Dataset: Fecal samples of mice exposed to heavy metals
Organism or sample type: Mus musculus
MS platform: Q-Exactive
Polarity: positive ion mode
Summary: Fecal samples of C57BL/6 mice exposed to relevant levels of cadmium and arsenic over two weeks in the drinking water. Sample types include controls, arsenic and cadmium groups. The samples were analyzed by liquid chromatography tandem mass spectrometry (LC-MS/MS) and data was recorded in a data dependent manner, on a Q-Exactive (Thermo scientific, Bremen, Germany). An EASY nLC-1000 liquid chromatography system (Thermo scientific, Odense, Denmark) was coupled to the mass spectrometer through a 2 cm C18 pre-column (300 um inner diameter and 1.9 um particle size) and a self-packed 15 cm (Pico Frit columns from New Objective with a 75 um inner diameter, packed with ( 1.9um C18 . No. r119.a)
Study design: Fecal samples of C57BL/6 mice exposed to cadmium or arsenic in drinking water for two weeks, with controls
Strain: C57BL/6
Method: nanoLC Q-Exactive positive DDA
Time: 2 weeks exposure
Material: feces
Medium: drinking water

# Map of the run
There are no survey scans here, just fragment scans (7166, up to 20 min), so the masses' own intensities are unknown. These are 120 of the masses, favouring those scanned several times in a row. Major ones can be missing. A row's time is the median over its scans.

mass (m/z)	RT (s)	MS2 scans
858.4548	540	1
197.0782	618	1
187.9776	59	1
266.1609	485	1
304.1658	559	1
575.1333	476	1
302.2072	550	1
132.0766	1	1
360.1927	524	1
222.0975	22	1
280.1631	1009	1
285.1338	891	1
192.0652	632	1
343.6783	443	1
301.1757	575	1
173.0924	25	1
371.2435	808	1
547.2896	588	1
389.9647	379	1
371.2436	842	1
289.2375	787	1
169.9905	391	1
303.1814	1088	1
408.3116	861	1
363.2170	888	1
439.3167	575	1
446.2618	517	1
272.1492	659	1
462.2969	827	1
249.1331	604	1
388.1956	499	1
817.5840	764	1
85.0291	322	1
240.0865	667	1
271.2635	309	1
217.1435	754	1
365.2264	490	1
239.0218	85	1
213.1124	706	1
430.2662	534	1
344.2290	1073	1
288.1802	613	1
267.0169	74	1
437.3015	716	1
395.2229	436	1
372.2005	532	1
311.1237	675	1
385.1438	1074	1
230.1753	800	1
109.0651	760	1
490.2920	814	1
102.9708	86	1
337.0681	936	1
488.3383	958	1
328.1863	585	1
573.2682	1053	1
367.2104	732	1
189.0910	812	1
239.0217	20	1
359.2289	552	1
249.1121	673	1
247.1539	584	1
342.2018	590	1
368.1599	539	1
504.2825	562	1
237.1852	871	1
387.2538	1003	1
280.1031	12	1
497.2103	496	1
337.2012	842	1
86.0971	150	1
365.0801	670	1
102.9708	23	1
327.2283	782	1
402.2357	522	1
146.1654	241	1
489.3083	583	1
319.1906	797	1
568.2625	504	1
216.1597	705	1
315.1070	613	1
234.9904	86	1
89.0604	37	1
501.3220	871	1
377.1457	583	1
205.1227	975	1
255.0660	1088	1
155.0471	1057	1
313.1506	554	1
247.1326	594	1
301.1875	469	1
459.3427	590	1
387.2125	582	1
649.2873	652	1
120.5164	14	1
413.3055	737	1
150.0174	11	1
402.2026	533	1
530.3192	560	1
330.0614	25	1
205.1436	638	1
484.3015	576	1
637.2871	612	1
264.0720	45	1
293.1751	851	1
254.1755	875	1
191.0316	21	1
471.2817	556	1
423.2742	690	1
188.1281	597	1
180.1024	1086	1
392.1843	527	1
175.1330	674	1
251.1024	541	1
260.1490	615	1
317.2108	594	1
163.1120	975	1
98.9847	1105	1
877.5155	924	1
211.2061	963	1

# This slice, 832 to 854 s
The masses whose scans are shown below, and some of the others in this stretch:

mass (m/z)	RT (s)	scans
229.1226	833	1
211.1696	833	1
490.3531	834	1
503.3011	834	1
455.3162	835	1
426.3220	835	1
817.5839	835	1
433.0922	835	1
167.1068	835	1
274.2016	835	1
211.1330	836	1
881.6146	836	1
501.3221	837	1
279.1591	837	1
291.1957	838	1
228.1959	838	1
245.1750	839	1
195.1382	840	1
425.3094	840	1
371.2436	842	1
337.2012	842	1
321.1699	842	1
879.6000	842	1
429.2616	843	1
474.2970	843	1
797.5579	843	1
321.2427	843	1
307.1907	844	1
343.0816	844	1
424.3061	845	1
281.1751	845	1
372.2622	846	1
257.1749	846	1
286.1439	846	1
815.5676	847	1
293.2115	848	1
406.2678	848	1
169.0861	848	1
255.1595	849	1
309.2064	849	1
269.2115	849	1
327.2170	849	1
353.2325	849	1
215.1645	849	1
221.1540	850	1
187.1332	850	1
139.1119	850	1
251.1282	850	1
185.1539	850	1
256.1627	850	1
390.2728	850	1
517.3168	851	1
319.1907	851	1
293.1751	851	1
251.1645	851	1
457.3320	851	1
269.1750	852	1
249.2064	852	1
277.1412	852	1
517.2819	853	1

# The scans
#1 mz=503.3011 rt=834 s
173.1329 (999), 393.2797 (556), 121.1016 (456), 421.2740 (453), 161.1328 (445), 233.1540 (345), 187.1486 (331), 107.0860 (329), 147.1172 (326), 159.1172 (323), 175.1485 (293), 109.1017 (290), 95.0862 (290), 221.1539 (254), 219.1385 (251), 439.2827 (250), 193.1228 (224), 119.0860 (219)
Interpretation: Ion C29H43O7+, likely [M+H]+ of C29H42O7; structure open.
Assigned peaks:
  95.0862 C7H11+
  107.0860 C8H11+
  109.1017 C8H13+
  119.0860 C9H11+
  121.1016 C9H13+
  147.1172 C11H15+
  159.1172 C12H15+
  161.1328 C12H17+
  173.1329 C13H17+
  175.1485 C13H19+
  187.1486 C14H19+
  193.1228 C12H17O2+
  219.1385 C14H19O2+
  221.1539 C14H21O2+
  233.1540 C15H21O2+
  393.2797 C27H37O2+
  421.2740 C28H37O3+

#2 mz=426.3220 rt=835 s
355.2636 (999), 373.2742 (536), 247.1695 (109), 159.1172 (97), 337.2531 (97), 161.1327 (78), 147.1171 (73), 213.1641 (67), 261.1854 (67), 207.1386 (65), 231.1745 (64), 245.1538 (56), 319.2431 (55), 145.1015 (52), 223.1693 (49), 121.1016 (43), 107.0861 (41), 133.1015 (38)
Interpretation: [M+NH4]+ of C24H40O5, probably Muricholic acid, CC(CCC(=O)O)C1CCC2C3C(O)C(O)C4CC(O)CCC4(C)C3CCC12C. Class: Steroids and steroid derivatives.
Possible structures for C24H40O5 [M+NH4]+ (probability):
  Muricholic acid, CC(CCC(=O)O)C1CCC2C3C(O)C(O)C4CC(O)CCC4(C)C3CCC12C (0.71)
  CC(CCC(=O)O)C1CCC2C3C(O)CC4CC(O)CCC4(C)C3C(O)CC12C (0.05)
  something else (0.24)
Assigned peaks:
  107.0861 C8H11+
  121.1016 C9H13+
  145.1015 C11H13+
  147.1171 C11H15+
  159.1172 C12H15+
  161.1327 C12H17+
  207.1386 C13H19O2+
  213.1641 C16H21+
  223.1693 C14H23O2+
  231.1745 C16H23O+
  337.2531 C24H33O+
  355.2636 C24H35O2+
  373.2742 C24H37O3+ (loss of 2 H2O + NH3)

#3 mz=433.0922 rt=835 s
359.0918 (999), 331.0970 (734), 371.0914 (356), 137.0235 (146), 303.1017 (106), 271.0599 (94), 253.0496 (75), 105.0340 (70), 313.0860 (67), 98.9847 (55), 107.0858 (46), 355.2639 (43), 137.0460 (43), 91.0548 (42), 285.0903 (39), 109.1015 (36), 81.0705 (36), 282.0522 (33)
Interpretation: Ion C24H17O8+, likely [M+H]+ of C24H16O8; structure open.
Assigned peaks:
  91.0548 C7H7+
  105.0340 C7H5O+
  137.0235 C7H5O3+
  253.0496 C15H9O4+
  303.1017 C20H15O3+
  313.0860 C21H13O3+
  331.0970 C21H15O4+
  359.0918 C22H15O5+ (loss of C2H2O3)
  371.0914 C23H15O5+ (loss of CH2O3)

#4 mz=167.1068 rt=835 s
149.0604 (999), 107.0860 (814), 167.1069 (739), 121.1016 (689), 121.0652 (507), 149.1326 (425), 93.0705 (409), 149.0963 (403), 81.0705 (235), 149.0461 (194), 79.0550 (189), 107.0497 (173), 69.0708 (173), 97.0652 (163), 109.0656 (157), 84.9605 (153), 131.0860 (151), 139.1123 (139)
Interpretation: Ion C10H15O2+, likely [M+H]+ of C10H14O2; structure open.
Assigned peaks:
  69.0708 C5H9+ (loss of C5H6O2)
  79.0550 C6H7+ (loss of C4H8O2)
  81.0705 C6H9+ (loss of C4H6O2)
  93.0705 C7H9+ (loss of C3H6O2)
  97.0652 C6H9O+ (loss of C4H6O)
  107.0497 C7H7O+ (loss of C3H8O)
  107.0860 C8H11+ (loss of C2H4O2)
  109.0656 C7H9O+ (loss of C3H6O)
  121.0652 C8H9O+ (loss of C2H6O)
  121.1016 C9H13+ (loss of CH2O2)
  131.0860 C10H11+ (loss of 2 H2O)
  139.1123 C9H15O+ (loss of CO)
  149.0963 C10H13O+ (loss of H2O)
  167.1069 C10H15O2+ (precursor)

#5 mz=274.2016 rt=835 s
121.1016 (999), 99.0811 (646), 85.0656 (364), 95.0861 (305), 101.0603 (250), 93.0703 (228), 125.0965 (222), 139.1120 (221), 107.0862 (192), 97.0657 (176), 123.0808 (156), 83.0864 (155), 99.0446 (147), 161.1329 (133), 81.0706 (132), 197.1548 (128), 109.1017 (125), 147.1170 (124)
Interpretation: Ion C14H28NO4+, likely [M+NH4]+ of C14H24O4; structure open.
Assigned peaks:
  81.0706 C6H9+
  83.0864 C6H11+
  85.0656 C5H9O+
  93.0703 C7H9+
  95.0861 C7H11+
  97.0657 C6H9O+
  99.0446 C5H7O2+
  99.0811 C6H11O+
  101.0603 C5H9O2+
  107.0862 C8H11+
  109.1017 C8H13+
  121.1016 C9H13+
  123.0808 C8H11O+
  125.0965 C8H13O+
  139.1120 C9H15O+
  147.1170 C11H15+
  161.1329 C12H17+
  197.1548 C12H21O2+ (loss of C2H7NO2)

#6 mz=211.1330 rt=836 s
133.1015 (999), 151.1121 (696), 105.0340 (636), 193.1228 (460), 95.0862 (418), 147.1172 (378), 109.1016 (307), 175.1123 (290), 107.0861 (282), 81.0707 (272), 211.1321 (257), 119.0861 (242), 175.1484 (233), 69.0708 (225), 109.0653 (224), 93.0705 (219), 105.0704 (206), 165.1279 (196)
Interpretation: [M+H]+ of C12H18O3, probably Jasmonic acid, CCC=CCC1C(=O)CCC1CC(=O)O.
Possible structures for C12H18O3 [M+H]+ (probability):
  Jasmonic acid, CCC=CCC1C(=O)CCC1CC(=O)O (0.79)
  something else (0.21)
Assigned peaks:
  69.0708 C5H9+
  81.0707 C6H9+
  93.0705 C7H9+
  95.0862 C7H11+
  105.0340 C7H5O+
  105.0704 C8H9+
  107.0861 C8H11+
  109.0653 C7H9O+
  109.1016 C8H13+
  119.0861 C9H11+ (loss of C3H8O3)
  133.1015 C10H13+ (loss of C2H6O3)
  147.1172 C11H15+ (loss of CH2O2 + H2O)
  151.1121 C10H15O+ (loss of C2H4O2)
  165.1279 C11H17O+ (loss of CH2O2)
  175.1123 C12H15O+ (loss of 2 H2O)
  193.1228 C12H17O2+ (loss of H2O)
  211.1321 C12H19O3+ (precursor)

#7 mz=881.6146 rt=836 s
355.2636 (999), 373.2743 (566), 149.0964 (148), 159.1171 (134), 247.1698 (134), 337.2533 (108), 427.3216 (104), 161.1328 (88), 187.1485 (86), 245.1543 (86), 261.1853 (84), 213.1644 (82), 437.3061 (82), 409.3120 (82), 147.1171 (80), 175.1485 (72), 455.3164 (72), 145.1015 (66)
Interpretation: Low-mass fragments fit 161.1328 C12H17+, 159.1171 C12H15+, 147.1171 C11H15+, 145.1015 C11H13+.

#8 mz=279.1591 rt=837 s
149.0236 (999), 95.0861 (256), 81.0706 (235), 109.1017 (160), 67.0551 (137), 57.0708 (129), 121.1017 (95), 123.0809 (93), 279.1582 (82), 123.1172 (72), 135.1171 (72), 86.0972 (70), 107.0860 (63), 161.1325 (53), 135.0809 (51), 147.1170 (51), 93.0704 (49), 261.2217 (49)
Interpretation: Tentatively Dibutyl phthalate, CCCCOC(=O)c1ccccc1C(=O)OCCCC or a related isomer (C16H22O4, [M+H]+). Class: Benzene and substituted derivatives.
Assigned peaks:
  57.0708 C4H9+
  67.0551 C5H7+
  81.0706 C6H9+
  93.0704 C7H9+
  95.0861 C7H11+
  107.0860 C8H11+
  109.1017 C8H13+
  121.1017 C9H13+
  123.0809 C8H11O+
  123.1172 C9H15+
  135.0809 C9H11O+
  135.1171 C10H15+
  147.1170 C11H15+
  149.0236 C8H5O3+
  161.1325 C12H17+
  279.1582 C16H23O4+ (precursor)

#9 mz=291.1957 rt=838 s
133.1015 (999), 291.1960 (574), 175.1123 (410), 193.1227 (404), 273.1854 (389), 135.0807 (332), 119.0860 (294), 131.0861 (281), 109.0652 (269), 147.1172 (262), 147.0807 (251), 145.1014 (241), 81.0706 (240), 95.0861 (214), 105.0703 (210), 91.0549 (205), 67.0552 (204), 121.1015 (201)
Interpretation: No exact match. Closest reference: FA 18:4;O ([M+H-H2O]+ 275.2006), shifted by +15.9949 (+O). Ion formula C18H27O3+. The link is tentative.
Assigned peaks:
  67.0552 C5H7+
  81.0706 C6H9+
  91.0549 C7H7+
  95.0861 C7H11+
  105.0703 C8H9+
  109.0652 C7H9O+
  119.0860 C9H11+
  121.1015 C9H13+
  131.0861 C10H11+
  133.1015 C10H13+
  135.0807 C9H11O+
  145.1014 C11H13+
  147.0807 C10H11O+
  147.1172 C11H15+
  175.1123 C12H15O+
  273.1854 C18H25O2+ (loss of H2O)
  291.1960 C18H27O3+ (precursor)

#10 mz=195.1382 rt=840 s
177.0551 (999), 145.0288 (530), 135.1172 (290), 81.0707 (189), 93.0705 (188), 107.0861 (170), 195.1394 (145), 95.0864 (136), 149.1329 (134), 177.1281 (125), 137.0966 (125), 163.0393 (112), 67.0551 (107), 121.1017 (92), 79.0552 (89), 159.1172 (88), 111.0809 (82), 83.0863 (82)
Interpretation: Ion formula C12H19O2+; adduct and structure open. Much of the strong signal is not assigned to this ion.

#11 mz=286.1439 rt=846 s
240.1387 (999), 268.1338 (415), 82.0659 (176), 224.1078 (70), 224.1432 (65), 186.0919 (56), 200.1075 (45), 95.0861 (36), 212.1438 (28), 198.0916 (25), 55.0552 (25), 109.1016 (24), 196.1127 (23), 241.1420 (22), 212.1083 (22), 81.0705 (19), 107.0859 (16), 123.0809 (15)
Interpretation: Ion C17H20NO3+, likely [M+H]+ of C17H19NO3; structure open.
Assigned peaks:
  82.0659 C5H8N+
  186.0919 C12H12NO+
  200.1075 C13H14NO+ (loss of C4H6O2)
  224.1078 C15H14NO+ (loss of C2H6O2)
  224.1432 C16H18N+ (loss of CH2O3)
  240.1387 C16H18NO+ (loss of CH2O2)
  268.1338 C17H18NO2+ (loss of H2O)

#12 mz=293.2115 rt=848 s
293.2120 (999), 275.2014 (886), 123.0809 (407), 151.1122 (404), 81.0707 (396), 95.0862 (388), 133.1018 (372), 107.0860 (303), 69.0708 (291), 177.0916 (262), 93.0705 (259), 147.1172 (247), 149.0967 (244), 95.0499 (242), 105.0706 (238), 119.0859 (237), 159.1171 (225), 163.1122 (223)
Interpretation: Ion formula C18H29O3+; adduct and structure open. Class: Fatty Acyls.
Assigned peaks:
  69.0708 C5H9+
  81.0707 C6H9+
  93.0705 C7H9+
  95.0499 C6H7O+
  95.0862 C7H11+
  105.0706 C8H9+
  107.0860 C8H11+
  119.0859 C9H11+
  123.0809 C8H11O+
  133.1018 C10H13+
  147.1172 C11H15+
  149.0967 C10H13O+
  151.1122 C10H15O+
  159.1171 C12H15+
  163.1122 C11H15O+
  177.0916 C11H13O2+
  275.2014 C18H27O2+ (loss of H2O)
  293.2120 C18H29O3+ (precursor)

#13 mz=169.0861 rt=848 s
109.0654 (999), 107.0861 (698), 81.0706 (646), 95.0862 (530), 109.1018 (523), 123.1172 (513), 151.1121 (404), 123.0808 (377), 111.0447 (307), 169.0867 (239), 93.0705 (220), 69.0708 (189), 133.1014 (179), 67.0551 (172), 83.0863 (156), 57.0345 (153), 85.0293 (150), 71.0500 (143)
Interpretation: Ion C9H13O3+, likely [M+H]+ of C9H12O3; structure open.
Assigned peaks:
  57.0345 C3H5O+
  67.0551 C5H7+
  69.0708 C5H9+
  71.0500 C4H7O+ (loss of C5H6O2)
  81.0706 C6H9+ (loss of C3H4O3)
  83.0863 C6H11+ (loss of C3H2O3)
  85.0293 C4H5O2+ (loss of C5H8O)
  93.0705 C7H9+ (loss of C2H4O3)
  95.0862 C7H11+ (loss of C2H2O3)
  107.0861 C8H11+ (loss of CH2O3)
  109.0654 C7H9O+ (loss of C2H4O2)
  111.0447 C6H7O2+ (loss of C3H6O)
  123.0808 C8H11O+ (loss of CH2O2)
  169.0867 C9H13O3+ (precursor)

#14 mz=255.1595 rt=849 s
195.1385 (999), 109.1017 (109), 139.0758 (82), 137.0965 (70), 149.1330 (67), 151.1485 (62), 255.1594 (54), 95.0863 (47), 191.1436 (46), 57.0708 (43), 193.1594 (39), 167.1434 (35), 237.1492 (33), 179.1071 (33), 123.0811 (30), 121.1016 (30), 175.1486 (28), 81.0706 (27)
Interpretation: Ion formula C14H23O4+; adduct and structure open.
Assigned peaks:
  57.0708 C4H9+
  95.0863 C7H11+
  109.1017 C8H13+
  137.0965 C9H13O+
  139.0758 C8H11O2+
  149.1330 C11H17+
  151.1485 C11H19+
  191.1436 C13H19O+ (loss of CH2O2 + H2O)
  195.1385 C12H19O2+ (loss of C2H4O2)
  255.1594 C14H23O4+ (precursor)

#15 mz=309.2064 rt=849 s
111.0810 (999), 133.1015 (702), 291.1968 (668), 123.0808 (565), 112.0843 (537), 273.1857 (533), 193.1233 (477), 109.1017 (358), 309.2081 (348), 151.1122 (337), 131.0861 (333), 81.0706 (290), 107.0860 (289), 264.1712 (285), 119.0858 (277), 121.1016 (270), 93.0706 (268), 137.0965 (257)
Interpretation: Ion formula C18H29O4+; adduct and structure open.
Assigned peaks:
  81.0706 C6H9+
  93.0706 C7H9+
  107.0860 C8H11+
  109.1017 C8H13+
  111.0810 C7H11O+
  119.0858 C9H11+
  121.1016 C9H13+
  123.0808 C8H11O+
  131.0861 C10H11+
  133.1015 C10H13+
  137.0965 C9H13O+
  151.1122 C10H15O+
  193.1233 C12H17O2+
  273.1857 C18H25O2+ (loss of 2 H2O)
  291.1968 C18H27O3+ (loss of H2O)
  309.2081 C18H29O4+ (precursor)

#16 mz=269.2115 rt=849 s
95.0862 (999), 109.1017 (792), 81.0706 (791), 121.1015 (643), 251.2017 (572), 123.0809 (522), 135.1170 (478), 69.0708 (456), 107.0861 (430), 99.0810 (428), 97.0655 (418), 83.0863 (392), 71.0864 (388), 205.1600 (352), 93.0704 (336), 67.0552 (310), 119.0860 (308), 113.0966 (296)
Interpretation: Level 3: related to the [M+H]+ ion of 5-Dodecanolide, CCCCCCCC1CCCC(=O)O1, with +C4H6O (+70.0419 Da). Likely C16H28O3, observed as [M+H]+. Treat the relationship as a lead only.
Assigned peaks:
  67.0552 C5H7+
  69.0708 C5H9+
  71.0864 C5H11+
  81.0706 C6H9+
  83.0863 C6H11+
  93.0704 C7H9+
  95.0862 C7H11+
  97.0655 C6H9O+
  99.0810 C6H11O+
  107.0861 C8H11+
  109.1017 C8H13+
  121.1015 C9H13+
  123.0809 C8H11O+
  135.1170 C10H15+
  205.1600 C14H21O+
  251.2017 C16H27O2+ (loss of H2O)

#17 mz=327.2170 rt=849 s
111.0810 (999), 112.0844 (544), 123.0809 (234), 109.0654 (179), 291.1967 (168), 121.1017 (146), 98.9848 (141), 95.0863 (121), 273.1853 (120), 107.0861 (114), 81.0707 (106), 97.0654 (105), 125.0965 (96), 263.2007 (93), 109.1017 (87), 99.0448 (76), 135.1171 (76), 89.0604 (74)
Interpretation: Ion C18H31O5+, likely [M+H]+ of C18H30O5; structure open.
Assigned peaks:
  81.0707 C6H9+
  95.0863 C7H11+
  97.0654 C6H9O+
  99.0448 C5H7O2+
  107.0861 C8H11+
  109.0654 C7H9O+
  109.1017 C8H13+
  111.0810 C7H11O+
  121.1017 C9H13+
  123.0809 C8H11O+
  125.0965 C8H13O+
  135.1171 C10H15+
  263.2007 C17H27O2+ (loss of CH2O2 + H2O)
  273.1853 C18H25O2+ (loss of 3 H2O)
  291.1967 C18H27O3+ (loss of 2 H2O)

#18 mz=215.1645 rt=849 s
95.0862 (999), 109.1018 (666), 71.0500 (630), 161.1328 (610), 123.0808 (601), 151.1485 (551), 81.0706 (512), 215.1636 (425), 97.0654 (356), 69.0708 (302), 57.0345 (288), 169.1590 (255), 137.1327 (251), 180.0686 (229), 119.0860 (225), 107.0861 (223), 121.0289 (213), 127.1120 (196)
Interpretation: Ion C12H23O3+, likely [M+H]+ of C12H22O3; structure open.
Assigned peaks:
  57.0345 C3H5O+
  69.0708 C5H9+
  71.0500 C4H7O+
  81.0706 C6H9+
  95.0862 C7H11+
  97.0654 C6H9O+
  107.0861 C8H11+
  109.1018 C8H13+
  119.0860 C9H11+
  127.1120 C8H15O+ (loss of C4H8O2)
  137.1327 C10H17+ (loss of C2H6O3)
  151.1485 C11H19+ (loss of CH2O2 + H2O)
  161.1328 C12H17+ (loss of 3 H2O)
  169.1590 C11H21O+ (loss of CH2O2)
  215.1636 C12H23O3+ (precursor)

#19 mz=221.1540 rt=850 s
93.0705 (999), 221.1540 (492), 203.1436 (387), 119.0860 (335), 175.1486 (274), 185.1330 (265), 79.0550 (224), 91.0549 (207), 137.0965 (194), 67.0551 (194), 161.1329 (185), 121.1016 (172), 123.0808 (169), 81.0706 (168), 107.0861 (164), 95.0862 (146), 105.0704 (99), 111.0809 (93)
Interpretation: Ion formula C14H21O2+; adduct and structure open.
Assigned peaks:
  67.0551 C5H7+
  79.0550 C6H7+
  81.0706 C6H9+
  91.0549 C7H7+
  93.0705 C7H9+
  95.0862 C7H11+
  105.0704 C8H9+
  107.0861 C8H11+
  111.0809 C7H11O+
  119.0860 C9H11+
  121.1016 C9H13+
  123.0808 C8H11O+ (loss of C6H10O)
  137.0965 C9H13O+ (loss of C5H8O)
  161.1329 C12H17+ (loss of C2H4O2)
  175.1486 C13H19+ (loss of CH2O2)
  185.1330 C14H17+ (loss of 2 H2O)
  203.1436 C14H19O+ (loss of H2O)
  221.1540 C14H21O2+ (precursor)

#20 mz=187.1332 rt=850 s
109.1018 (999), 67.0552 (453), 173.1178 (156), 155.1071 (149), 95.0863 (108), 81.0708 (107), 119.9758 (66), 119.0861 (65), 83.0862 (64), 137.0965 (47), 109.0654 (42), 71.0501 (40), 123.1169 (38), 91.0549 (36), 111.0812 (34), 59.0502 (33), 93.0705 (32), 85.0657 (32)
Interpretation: Ion C10H19O3+, likely [M+H]+ of C10H18O3; structure open.
Possible structures for C10H18O3 [M+H]+ (probability):
  Methyl 9-oxononanoate, COC(=O)CCCCCCCC=O (0.33)
  something else (0.67)
Assigned peaks:
  67.0552 C5H7+
  81.0708 C6H9+
  83.0862 C6H11+
  95.0863 C7H11+ (loss of C3H8O3)
  109.0654 C7H9O+
  109.1018 C8H13+ (loss of C2H6O3)
  119.0861 C9H11+
  137.0965 C9H13O+
  155.1071 C9H15O2+ (loss of CH4O)
  173.1178 C9H17O3+ (loss of CH2)

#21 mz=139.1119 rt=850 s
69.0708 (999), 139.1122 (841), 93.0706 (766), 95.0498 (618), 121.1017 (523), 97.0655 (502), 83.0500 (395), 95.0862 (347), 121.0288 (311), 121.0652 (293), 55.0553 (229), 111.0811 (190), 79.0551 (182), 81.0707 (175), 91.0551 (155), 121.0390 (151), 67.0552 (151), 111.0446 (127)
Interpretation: Ion formula C9H15O+; adduct and structure open.
Assigned peaks:
  55.0553 C4H7+ (loss of C5H8O)
  67.0552 C5H7+ (loss of C4H8O)
  69.0708 C5H9+ (loss of C4H6O)
  79.0551 C6H7+ (loss of C3H8O)
  81.0707 C6H9+ (loss of C3H6O)
  83.0500 C5H7O+ (loss of C4H8)
  91.0551 C7H7+
  93.0706 C7H9+ (loss of C2H6O)
  95.0498 C6H7O+ (loss of C3H8)
  95.0862 C7H11+ (loss of C2H4O)
  97.0655 C6H9O+ (loss of C3H6)
  111.0811 C7H11O+ (loss of C2H4)
  121.1017 C9H13+ (loss of H2O)
  139.1122 C9H15O+ (precursor)

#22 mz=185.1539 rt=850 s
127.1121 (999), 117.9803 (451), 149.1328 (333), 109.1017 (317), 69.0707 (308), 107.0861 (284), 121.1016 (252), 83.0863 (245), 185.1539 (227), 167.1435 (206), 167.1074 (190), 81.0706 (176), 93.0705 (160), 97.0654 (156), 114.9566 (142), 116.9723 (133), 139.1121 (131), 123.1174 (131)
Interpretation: Ion C11H21O2+, likely [M+H]+ of C11H20O2; structure open.
Assigned peaks:
  69.0707 C5H9+
  81.0706 C6H9+
  83.0863 C6H11+
  93.0705 C7H9+
  97.0654 C6H9O+ (loss of C5H12O)
  107.0861 C8H11+
  109.1017 C8H13+ (loss of C3H8O2)
  121.1016 C9H13+
  123.1174 C9H15+ (loss of C2H6O2)
  127.1121 C8H15O+ (loss of C3H6O)
  139.1121 C9H15O+ (loss of C2H6O)
  149.1328 C11H17+ (loss of 2 H2O)
  167.1435 C11H19O+ (loss of H2O)
  185.1539 C11H21O2+ (precursor)

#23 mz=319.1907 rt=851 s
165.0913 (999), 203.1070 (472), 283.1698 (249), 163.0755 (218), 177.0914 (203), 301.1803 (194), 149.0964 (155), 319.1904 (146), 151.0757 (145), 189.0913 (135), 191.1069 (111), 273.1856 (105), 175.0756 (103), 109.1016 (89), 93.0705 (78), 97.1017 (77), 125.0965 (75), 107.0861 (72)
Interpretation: Ion C19H27O4+, likely [M+H]+ of C19H26O4; structure open.
Possible structures for C19H26O4 [M+H]+ (probability):
  Cc1c(C)c2c(c(C)c1O)C=CC(C)(CCCC(C)C(=O)O)O2 (in silico) (0.12)
  something else (0.88)
Assigned peaks:
  93.0705 C7H9+
  97.1017 C7H13+
  107.0861 C8H11+
  109.1016 C8H13+
  125.0965 C8H13O+
  149.0964 C10H13O+
  151.0757 C9H11O2+
  163.0755 C10H11O2+
  165.0913 C10H13O2+
  175.0756 C11H11O2+
  177.0914 C11H13O2+
  189.0913 C12H13O2+
  191.1069 C12H15O2+
  203.1070 C13H15O2+
  273.1856 C18H25O2+ (loss of CH2O2)
  283.1698 C19H23O2+ (loss of 2 H2O)
  301.1803 C19H25O3+ (loss of H2O)
  319.1904 C19H27O4+ (precursor)

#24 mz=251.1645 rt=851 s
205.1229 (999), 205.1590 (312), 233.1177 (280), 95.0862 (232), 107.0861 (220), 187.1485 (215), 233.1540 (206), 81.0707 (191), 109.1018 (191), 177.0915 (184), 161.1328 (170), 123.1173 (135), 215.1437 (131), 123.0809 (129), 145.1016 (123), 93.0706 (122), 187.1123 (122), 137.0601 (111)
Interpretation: Ion formula C15H23O3+; adduct and structure open.
Assigned peaks:
  81.0707 C6H9+
  93.0706 C7H9+
  95.0862 C7H11+
  107.0861 C8H11+
  109.1018 C8H13+
  123.0809 C8H11O+
  123.1173 C9H15+
  137.0601 C8H9O2+
  145.1016 C11H13+
  161.1328 C12H17+ (loss of C3H6O3)
  177.0915 C11H13O2+ (loss of C4H10O)
  187.1123 C13H15O+
  187.1485 C14H19+ (loss of CH2O2 + H2O)
  205.1229 C13H17O2+ (loss of C2H6O)
  205.1590 C14H21O+ (loss of CH2O2)
  215.1437 C15H19O+ (loss of 2 H2O)
  233.1540 C15H21O2+ (loss of H2O)

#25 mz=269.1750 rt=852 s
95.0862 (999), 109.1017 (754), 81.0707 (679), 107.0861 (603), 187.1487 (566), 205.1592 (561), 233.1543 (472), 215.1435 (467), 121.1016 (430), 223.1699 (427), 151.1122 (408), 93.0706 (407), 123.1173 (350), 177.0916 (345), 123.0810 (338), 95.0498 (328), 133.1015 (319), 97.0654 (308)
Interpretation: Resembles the [M+H]+ spectrum of Nephrosteranic acid (CCCCCCCCCCCC1OC(=O)C(C)C1C(=O)O, m/z 299.2217); the precursor differs by -C2H6. So [M+H]+ of C15H24O4. The scaffold is a hypothesis.
Assigned peaks:
  81.0707 C6H9+
  93.0706 C7H9+
  95.0498 C6H7O+
  95.0862 C7H11+
  97.0654 C6H9O+
  107.0861 C8H11+
  109.1017 C8H13+
  121.1016 C9H13+
  123.0810 C8H11O+
  123.1173 C9H15+
  133.1015 C10H13+
  151.1122 C10H15O+
  187.1487 C14H19+
  205.1592 C14H21O+ (loss of CH2O2 + H2O)
  233.1543 C15H21O2+ (loss of 2 H2O)

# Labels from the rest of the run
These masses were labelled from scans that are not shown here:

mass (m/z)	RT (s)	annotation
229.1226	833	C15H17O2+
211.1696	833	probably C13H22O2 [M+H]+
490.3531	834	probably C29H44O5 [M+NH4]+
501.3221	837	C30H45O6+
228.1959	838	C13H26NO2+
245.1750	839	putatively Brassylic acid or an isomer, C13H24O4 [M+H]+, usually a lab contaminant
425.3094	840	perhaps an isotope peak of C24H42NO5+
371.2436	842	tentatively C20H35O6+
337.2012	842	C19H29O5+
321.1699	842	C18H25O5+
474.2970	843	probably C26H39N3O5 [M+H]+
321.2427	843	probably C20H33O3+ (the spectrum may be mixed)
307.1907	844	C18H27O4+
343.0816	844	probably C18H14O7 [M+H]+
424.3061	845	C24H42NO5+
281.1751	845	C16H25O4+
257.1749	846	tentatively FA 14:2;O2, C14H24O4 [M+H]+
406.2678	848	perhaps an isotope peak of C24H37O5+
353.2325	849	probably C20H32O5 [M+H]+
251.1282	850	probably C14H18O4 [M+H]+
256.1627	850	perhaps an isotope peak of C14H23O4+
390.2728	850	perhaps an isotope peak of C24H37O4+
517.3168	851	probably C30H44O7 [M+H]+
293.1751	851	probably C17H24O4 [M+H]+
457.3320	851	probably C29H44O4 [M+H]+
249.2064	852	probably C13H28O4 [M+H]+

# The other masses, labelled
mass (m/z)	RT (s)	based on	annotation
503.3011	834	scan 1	probably C29H42O7 [M+H]+
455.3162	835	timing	probably [M+H-H2O]+ of the molecule that gives 490.3531 (C29H44O5)
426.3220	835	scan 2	likely Muricholic acid, C24H40O5 [M+NH4]+
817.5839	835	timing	probably [2M+H]+ of the molecule that gives 426.3220 (likely Muricholic acid)
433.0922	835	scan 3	probably C24H16O8 [M+H]+
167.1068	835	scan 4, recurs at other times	probably C10H14O2 [M+H]+ (perhaps background, or a peak's tail)
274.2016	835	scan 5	probably C14H24O4 [M+NH4]+
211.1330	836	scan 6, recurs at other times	likely Jasmonic acid, C12H18O3 [M+H]+ (perhaps background, or a peak's tail)
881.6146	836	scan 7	not assigned
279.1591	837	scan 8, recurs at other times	tentatively Dibutyl phthalate or an isomer, C16H22O4 [M+H]+, usually a lab contaminant (perhaps background, or a peak's tail)
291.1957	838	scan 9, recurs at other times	C18H27O3+ (perhaps background, or a peak's tail)
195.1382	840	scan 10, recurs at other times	probably C12H19O2+ (the spectrum may be mixed) (perhaps background, or a peak's tail)
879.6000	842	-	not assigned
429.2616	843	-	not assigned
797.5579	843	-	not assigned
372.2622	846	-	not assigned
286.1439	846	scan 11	probably C17H19NO3 [M+H]+
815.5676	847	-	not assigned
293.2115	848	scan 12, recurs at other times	C18H29O3+ (perhaps background, or a peak's tail)
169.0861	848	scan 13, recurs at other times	probably C9H12O3 [M+H]+ (perhaps background, or a peak's tail)
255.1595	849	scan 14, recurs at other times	C14H23O4+ (perhaps background, or a peak's tail)
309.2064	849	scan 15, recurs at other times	C18H29O4+ (perhaps background, or a peak's tail)
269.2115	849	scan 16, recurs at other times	probably C16H28O3 [M+H]+ (perhaps background, or a peak's tail)
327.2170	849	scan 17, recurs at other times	probably C18H30O5 [M+H]+ (perhaps background, or a peak's tail)
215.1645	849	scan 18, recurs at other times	probably C12H22O3 [M+H]+ (perhaps background, or a peak's tail)
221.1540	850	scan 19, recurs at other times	C14H21O2+ (perhaps background, or a peak's tail)
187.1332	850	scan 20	probably C10H18O3 [M+H]+
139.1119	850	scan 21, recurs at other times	C9H15O+ (perhaps background, or a peak's tail)
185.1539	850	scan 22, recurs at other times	probably C11H20O2 [M+H]+ (perhaps background, or a peak's tail)
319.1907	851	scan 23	probably C19H26O4 [M+H]+
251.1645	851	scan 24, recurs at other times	C15H23O3+ (perhaps background, or a peak's tail)
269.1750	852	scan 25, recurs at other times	probably C15H24O4 [M+H]+ (perhaps background, or a peak's tail)
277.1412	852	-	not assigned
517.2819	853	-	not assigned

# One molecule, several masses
- At 834 s, 2 masses probably come from one molecule, C29H44O5: 490.3531 [M+NH4]+ and 455.3162 [M+H-H2O]+.
- At 835 s, 2 masses probably come from one molecule, likely Muricholic acid (C24H40O5): 426.3220 [M+NH4]+ and 817.5839 [2M+H]+.